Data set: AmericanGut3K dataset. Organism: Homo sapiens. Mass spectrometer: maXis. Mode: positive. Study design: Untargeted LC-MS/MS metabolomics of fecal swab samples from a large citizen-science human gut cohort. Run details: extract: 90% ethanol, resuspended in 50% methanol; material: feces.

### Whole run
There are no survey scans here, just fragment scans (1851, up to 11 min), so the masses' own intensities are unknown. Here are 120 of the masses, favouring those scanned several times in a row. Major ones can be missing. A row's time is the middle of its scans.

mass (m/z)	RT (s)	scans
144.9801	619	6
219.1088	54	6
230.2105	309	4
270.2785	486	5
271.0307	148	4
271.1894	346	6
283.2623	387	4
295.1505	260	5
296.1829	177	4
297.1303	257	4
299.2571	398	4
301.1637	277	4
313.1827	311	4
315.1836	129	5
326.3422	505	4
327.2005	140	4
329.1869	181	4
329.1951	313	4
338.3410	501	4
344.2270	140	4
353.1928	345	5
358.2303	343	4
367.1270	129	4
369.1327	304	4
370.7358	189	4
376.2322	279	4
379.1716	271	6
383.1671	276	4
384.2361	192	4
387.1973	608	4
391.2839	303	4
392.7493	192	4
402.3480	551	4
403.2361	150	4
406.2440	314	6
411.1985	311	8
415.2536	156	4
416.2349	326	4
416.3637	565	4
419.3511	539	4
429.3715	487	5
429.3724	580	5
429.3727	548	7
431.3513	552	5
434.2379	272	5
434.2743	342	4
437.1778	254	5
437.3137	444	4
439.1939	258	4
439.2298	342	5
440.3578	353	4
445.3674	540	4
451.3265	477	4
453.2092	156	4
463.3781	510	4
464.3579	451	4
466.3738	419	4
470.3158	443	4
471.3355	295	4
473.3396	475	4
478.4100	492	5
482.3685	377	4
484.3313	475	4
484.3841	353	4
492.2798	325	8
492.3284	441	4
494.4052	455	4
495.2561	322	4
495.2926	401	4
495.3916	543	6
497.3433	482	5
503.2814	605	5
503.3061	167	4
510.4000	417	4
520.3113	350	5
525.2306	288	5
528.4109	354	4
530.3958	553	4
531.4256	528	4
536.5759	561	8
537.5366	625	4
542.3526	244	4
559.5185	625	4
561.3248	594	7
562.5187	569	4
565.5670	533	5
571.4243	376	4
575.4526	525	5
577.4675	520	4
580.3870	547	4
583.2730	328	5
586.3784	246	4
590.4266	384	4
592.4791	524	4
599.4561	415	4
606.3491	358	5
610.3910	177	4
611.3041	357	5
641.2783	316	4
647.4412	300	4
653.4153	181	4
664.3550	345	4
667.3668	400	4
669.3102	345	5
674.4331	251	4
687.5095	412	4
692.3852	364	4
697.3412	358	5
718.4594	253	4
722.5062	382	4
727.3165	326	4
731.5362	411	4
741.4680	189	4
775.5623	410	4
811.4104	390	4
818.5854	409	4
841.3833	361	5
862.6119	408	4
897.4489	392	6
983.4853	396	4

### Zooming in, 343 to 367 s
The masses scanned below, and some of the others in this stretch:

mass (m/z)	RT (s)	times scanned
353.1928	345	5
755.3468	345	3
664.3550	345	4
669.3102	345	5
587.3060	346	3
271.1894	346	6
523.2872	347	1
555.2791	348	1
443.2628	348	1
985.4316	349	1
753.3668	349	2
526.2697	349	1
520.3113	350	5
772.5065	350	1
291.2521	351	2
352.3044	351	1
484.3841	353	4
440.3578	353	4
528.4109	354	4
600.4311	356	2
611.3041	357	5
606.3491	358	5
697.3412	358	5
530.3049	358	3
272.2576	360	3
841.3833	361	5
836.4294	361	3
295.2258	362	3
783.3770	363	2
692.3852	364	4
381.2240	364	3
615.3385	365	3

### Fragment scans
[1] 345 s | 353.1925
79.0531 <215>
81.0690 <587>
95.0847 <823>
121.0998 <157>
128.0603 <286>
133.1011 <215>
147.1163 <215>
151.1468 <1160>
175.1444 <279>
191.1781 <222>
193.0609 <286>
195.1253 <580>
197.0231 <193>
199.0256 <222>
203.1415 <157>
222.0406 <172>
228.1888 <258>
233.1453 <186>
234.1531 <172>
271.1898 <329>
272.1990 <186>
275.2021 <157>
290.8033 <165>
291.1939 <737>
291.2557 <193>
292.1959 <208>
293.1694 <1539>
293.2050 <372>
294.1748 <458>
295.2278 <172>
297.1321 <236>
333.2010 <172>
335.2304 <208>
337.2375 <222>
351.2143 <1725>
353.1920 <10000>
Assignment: Ion formula C17H30NaO6+; adduct and structure open. This scan alone may not settle the call.

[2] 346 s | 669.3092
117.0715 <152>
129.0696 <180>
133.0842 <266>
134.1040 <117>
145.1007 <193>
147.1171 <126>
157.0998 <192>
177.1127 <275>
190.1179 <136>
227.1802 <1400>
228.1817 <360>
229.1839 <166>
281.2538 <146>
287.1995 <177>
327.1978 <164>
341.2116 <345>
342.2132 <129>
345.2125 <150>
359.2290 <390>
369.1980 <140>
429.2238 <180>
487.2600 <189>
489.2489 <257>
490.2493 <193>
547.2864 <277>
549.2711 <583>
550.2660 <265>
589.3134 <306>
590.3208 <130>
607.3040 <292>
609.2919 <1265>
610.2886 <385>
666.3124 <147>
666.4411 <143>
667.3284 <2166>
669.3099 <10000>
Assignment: Ion formula probably C31H50NaO14+. Estimated probability 0.71.
Assigned peaks: m/z 669.3099 C31H50NaO14+ precursor; m/z 609.2919 C31H45O12+; m/z 607.3040 C30H48NaO11+ loss of CH2O3; m/z 549.2711 C29H41O10+; m/z 429.2238 C23H34NaO6+; m/z 341.2116 C22H29O3+; m/z 287.1995 C19H27O2+; m/z 227.1802 C17H23+; m/z 157.0998 C12H13+; m/z 147.1171 C11H15+; m/z 145.1007 C11H13+; m/z 129.0696 C10H9+

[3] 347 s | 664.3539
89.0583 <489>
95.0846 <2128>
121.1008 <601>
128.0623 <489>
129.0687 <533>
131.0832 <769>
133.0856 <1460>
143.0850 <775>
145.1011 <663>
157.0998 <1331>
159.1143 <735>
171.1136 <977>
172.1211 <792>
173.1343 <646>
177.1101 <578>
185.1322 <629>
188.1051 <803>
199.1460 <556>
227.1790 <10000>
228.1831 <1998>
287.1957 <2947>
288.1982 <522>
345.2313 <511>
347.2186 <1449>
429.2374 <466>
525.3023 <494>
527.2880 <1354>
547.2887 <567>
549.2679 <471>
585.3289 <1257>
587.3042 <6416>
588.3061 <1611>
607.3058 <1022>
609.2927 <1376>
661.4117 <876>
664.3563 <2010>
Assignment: Ion formula probably C31H54NO14+. This ion alone may not settle the call. Estimated probability 0.74.
Assigned peaks: m/z 664.3563 C31H54NO14+ precursor; m/z 587.3042 C29H47O12+ loss of C2H7NO2; m/z 585.3289 C30H49O11+ loss of CH5NO3; m/z 549.2679 C29H41O10+; m/z 547.2887 C30H43O9+; m/z 527.2880 C30H41NO7+•; m/z 525.3023 C28H45O9+ loss of C3H9NO5; m/z 227.1790 C17H23+; m/z 185.1322 C14H17+; m/z 157.0998 C12H13+; m/z 145.1011 C11H13+; m/z 143.0850 C11H11+; m/z 133.0856 C6H13O3+; m/z 129.0687 C10H9+; m/z 121.1008 C9H13+; m/z 95.0846 C7H11+

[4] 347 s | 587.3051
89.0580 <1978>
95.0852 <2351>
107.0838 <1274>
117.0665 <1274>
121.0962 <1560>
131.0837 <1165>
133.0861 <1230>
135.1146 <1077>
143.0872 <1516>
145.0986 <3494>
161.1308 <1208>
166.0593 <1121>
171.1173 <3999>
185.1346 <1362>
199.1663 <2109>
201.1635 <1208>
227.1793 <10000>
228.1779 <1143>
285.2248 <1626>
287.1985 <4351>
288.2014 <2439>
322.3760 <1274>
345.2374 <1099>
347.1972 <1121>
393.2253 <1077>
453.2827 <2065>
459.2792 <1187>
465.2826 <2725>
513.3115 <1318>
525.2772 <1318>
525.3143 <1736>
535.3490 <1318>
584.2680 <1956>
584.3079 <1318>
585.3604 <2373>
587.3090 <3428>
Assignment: Ion formula probably C29H47O12+. This scan alone may not settle the call. Some main peaks are unassigned, so the spectrum may be mixed.

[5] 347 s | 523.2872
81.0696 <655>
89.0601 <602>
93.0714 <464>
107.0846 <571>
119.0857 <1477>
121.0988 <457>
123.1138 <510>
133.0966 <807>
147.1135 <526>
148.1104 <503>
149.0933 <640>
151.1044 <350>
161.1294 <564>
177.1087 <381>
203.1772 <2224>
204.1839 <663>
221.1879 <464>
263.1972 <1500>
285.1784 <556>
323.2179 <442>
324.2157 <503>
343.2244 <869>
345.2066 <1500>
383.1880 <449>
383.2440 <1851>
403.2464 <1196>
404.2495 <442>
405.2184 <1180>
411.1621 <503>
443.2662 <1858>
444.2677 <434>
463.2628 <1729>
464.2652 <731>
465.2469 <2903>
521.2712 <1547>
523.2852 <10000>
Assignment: Ion formula probably C26H44NaO9+. This scan alone may not settle the call. Estimated probability 0.80.
Assigned peaks: m/z 523.2852 C26H44NaO9+ precursor; m/z 463.2628 C24H40NaO7+ loss of C2H4O2; m/z 411.1621 C18H28NaO9+ loss of C8H16; m/z 383.2440 C21H35O6+ loss of C5H9NaO3; m/z 343.2244 C20H32NaO3+ loss of C6H12O6; m/z 323.2179 C17H32NaO4+; m/z 263.1972 C15H28NaO2+; m/z 221.1879 C13H26NaO+; m/z 149.0933 C8H14NaO+; m/z 119.0857 C9H11+; m/z 107.0846 C8H11+; m/z 89.0601 C4H9O2+; m/z 81.0696 C6H9+

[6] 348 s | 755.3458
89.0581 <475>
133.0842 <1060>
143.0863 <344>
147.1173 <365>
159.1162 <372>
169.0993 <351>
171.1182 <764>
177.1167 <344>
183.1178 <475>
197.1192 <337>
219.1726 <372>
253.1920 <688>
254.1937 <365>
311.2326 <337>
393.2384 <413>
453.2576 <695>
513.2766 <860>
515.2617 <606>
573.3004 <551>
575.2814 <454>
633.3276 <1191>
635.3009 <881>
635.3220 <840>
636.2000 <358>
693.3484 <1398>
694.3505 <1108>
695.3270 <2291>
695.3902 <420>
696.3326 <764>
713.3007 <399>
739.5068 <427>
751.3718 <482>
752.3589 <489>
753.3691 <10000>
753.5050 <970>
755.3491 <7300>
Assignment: Ion formula probably C35H56NaO16+. This ion alone may not settle the call.

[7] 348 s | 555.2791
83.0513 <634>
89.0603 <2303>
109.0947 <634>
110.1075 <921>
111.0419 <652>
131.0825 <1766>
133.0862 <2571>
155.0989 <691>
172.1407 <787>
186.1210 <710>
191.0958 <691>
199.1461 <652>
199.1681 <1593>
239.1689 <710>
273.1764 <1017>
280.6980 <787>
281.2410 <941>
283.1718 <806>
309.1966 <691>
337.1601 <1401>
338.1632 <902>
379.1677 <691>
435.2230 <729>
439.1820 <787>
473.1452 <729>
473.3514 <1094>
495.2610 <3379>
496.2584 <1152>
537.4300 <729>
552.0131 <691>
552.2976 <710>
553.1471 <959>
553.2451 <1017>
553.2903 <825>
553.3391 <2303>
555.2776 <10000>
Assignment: Ion formula probably C26H44NaO11+. This scan alone may not settle the call.

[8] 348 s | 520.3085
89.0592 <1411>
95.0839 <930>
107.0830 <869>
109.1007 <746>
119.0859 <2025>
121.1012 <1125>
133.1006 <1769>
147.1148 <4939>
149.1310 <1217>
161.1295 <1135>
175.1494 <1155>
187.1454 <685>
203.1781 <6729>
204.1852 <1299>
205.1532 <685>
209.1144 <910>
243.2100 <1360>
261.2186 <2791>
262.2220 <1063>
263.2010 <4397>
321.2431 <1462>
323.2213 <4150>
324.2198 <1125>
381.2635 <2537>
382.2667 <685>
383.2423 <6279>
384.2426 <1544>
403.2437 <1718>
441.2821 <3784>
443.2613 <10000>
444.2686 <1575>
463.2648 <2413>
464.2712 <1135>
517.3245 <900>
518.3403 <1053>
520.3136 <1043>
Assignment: Ion formula probably C25H46NO10+. This scan alone may not settle the call. Estimated probability 0.85.
Assigned peaks: m/z 520.3136 C25H46NO10+ precursor; m/z 444.2686 C23H40O8+•; m/z 443.2613 C23H39O8+ loss of C2H7NO2; m/z 441.2821 C24H41O7+ loss of CH5NO3; m/z 383.2423 C21H35O6+ loss of C4H11NO4; m/z 381.2635 C22H37O5+ loss of C3H9NO5; m/z 323.2213 C19H31O4+ loss of C6H15NO6; m/z 321.2431 C20H33O3+ loss of C5H13NO7; m/z 263.2010 C17H27O2+; m/z 243.2100 C18H27+; m/z 203.1781 C15H23+; m/z 133.1006 C10H13+; m/z 121.1012 C9H13+; m/z 119.0859 C9H11+; m/z 109.1007 C8H13+; m/z 89.0592 C4H9O2+

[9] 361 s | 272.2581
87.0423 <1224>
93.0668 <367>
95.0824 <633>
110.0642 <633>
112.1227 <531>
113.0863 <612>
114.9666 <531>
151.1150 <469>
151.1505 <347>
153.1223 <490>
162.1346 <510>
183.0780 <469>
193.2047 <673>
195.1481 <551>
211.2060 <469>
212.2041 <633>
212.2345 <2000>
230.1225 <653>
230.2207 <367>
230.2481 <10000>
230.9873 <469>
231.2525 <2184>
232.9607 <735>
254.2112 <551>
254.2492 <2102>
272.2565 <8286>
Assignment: C16H34NO2+; most likely C16H33NO2 as [M+H]+. No structure assigned. This scan alone may not settle the call. Estimated probability 0.89.
Ranked candidates for C16H33NO2 [M+H]+: CC(=O)NCCCCCCCCCCCCCCO (in silico) 0.06; CCCCCCCCCCCCC(CO)NC(C)=O (in silico) 0.04; something else 0.90
Assigned peaks: m/z 272.2565 C16H34NO2+ precursor; m/z 230.2481 C14H32NO+ loss of C2H2O; m/z 211.2060 C14H27O+ loss of C2H7NO

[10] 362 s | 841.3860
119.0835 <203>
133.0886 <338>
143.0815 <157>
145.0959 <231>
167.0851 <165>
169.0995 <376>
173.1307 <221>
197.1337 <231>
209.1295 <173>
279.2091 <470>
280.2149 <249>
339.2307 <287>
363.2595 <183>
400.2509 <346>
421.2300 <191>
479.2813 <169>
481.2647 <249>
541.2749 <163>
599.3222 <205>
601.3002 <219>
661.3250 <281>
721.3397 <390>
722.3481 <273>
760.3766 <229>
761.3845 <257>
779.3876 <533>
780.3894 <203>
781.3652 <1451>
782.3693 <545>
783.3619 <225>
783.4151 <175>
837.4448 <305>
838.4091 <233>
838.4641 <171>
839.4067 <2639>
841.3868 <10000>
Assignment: Ion formula probably C41H54N8NaO10+. This scan alone may not settle the call. Estimated probability 0.79.
Assigned peaks: m/z 841.3868 C41H54N8NaO10+ precursor; m/z 779.3876 C40H52N8NaO7+ loss of CH2O3; m/z 167.0851 C13H11+; m/z 145.0959 C6H13N2O2+; m/z 143.0815 C6H11N2O2+

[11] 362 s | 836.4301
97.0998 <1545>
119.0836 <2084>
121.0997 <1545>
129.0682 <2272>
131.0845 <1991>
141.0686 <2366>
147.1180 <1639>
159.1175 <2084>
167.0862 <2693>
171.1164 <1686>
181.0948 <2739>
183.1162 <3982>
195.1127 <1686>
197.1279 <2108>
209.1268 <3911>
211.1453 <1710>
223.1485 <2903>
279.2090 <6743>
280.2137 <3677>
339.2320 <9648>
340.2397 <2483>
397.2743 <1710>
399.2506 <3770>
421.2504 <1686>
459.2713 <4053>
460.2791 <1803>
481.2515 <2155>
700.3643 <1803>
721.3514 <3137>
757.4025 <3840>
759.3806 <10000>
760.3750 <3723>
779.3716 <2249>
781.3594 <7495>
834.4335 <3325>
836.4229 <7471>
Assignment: Small ions: 171.1164 C13H15+, 167.0862 C13H11+, 159.1175 C12H15+, 131.0845 C10H11+. Formula: undetermined. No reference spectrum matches.

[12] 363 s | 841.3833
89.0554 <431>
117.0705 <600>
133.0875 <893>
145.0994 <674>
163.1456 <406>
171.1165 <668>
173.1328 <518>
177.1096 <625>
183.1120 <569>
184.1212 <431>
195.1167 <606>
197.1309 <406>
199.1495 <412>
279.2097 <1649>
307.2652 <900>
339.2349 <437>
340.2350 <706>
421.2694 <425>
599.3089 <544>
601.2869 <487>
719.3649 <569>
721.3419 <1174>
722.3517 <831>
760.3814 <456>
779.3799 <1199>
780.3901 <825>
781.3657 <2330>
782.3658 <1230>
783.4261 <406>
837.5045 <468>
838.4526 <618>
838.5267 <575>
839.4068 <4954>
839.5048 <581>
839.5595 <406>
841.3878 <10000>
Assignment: Ion formula probably C41H54N8NaO10+. This scan alone may not settle the call. Estimated probability 0.76.
Assigned peaks: m/z 841.3878 C41H54N8NaO10+ precursor; m/z 782.3658 C39H51N8NaO8+•; m/z 279.2097 C21H27+; m/z 195.1167 C15H15+; m/z 183.1120 C9H15N2O2+; m/z 173.1328 C13H17+; m/z 171.1165 C13H15+; m/z 117.0705 C9H9+

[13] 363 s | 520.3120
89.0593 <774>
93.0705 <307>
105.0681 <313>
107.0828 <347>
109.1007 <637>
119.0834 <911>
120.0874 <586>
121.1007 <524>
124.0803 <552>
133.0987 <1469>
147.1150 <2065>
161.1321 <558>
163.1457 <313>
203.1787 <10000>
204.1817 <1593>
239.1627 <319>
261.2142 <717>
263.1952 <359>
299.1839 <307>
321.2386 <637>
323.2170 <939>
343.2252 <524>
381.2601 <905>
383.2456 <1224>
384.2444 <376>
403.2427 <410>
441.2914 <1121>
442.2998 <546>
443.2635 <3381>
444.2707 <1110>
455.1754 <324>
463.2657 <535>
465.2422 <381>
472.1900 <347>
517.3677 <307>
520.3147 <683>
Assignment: Ion formula probably C25H46NO10+. Estimated probability 0.70.
Assigned peaks: m/z 520.3147 C25H46NO10+ precursor; m/z 444.2707 C23H40O8+•; m/z 443.2635 C23H39O8+ loss of C2H7NO2; m/z 383.2456 C24H33NO3+•; m/z 343.2252 C22H31O3+; m/z 203.1787 C15H23+; m/z 161.1321 C12H17+; m/z 121.1007 C9H13+; m/z 109.1007 C8H13+; m/z 89.0593 C4H9O2+

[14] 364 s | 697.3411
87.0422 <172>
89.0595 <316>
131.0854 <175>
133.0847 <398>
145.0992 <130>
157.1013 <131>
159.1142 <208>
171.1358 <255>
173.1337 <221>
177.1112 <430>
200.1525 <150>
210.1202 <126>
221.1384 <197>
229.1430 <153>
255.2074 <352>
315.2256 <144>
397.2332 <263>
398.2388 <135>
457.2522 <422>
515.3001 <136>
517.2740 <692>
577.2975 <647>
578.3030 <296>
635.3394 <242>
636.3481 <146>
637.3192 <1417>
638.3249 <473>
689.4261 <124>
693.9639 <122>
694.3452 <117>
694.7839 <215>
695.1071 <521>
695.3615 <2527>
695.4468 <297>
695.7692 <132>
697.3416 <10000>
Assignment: Ion formula probably C33H54NaO14+. This scan alone may not settle the call. Estimated probability 0.81.
Assigned peaks: m/z 697.3416 C33H54NaO14+ precursor; m/z 637.3192 C31H50NaO12+ loss of C2H4O2; m/z 635.3394 C32H52NaO11+ loss of CH2O3; m/z 517.2740 C27H42NaO8+ loss of C6H12O6; m/z 457.2522 C25H38NaO6+; m/z 397.2332 C23H34NaO4+; m/z 229.1430 C12H21O4+; m/z 221.1384 C10H21O5+; m/z 157.1013 C12H13+; m/z 133.0847 C6H13O3+; m/z 131.0854 C10H11+; m/z 89.0595 C4H9O2+

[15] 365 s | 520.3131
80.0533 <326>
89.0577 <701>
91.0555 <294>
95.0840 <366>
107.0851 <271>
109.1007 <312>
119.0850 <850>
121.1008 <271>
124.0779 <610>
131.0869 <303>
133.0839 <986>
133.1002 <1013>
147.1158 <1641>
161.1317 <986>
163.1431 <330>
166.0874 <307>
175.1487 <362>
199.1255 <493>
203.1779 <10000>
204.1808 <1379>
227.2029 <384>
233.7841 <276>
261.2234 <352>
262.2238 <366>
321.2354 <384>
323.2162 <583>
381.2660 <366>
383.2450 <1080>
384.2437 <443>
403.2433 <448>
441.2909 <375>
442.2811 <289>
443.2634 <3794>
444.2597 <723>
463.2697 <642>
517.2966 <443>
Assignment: Ion formula probably C25H46NO10+. Estimated probability 0.70.
Assigned peaks: m/z 444.2597 C22H38NO8+ loss of C3H8O2; m/z 443.2634 C23H39O8+ loss of C2H7NO2; m/z 383.2450 C24H33NO3+•; m/z 203.1779 C15H23+; m/z 161.1317 C12H17+; m/z 147.1158 C11H15+; m/z 133.1002 C10H13+; m/z 119.0850 C9H11+

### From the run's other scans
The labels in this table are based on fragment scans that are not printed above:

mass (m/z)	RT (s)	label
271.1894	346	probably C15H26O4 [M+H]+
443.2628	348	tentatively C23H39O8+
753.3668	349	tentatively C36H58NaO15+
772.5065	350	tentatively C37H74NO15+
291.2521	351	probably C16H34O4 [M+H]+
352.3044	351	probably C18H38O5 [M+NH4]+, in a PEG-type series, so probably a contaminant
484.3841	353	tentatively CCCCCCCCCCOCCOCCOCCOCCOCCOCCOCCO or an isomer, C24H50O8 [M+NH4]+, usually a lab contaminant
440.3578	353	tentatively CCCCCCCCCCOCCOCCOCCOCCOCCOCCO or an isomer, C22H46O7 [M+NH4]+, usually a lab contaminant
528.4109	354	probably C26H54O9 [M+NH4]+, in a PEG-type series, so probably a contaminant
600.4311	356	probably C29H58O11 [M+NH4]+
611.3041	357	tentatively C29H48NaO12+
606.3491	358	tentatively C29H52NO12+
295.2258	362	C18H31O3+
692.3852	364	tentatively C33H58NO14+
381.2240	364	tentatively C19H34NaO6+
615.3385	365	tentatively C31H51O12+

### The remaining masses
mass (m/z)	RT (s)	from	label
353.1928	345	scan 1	probably C17H30NaO6+
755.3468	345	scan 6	tentatively C35H56NaO16+
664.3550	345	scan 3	tentatively C31H54NO14+
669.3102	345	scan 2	tentatively C31H50NaO14+
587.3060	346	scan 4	tentatively C29H47O12+ (the spectrum may be mixed)
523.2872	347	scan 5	tentatively C26H44NaO9+
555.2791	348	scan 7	tentatively C26H44NaO11+
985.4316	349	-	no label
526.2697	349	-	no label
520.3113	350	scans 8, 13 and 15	tentatively C25H46NO10+
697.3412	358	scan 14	tentatively C33H54NaO14+
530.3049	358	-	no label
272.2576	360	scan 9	probably C16H33NO2 [M+H]+
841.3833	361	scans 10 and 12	tentatively C41H54N8NaO10+
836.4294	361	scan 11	no label
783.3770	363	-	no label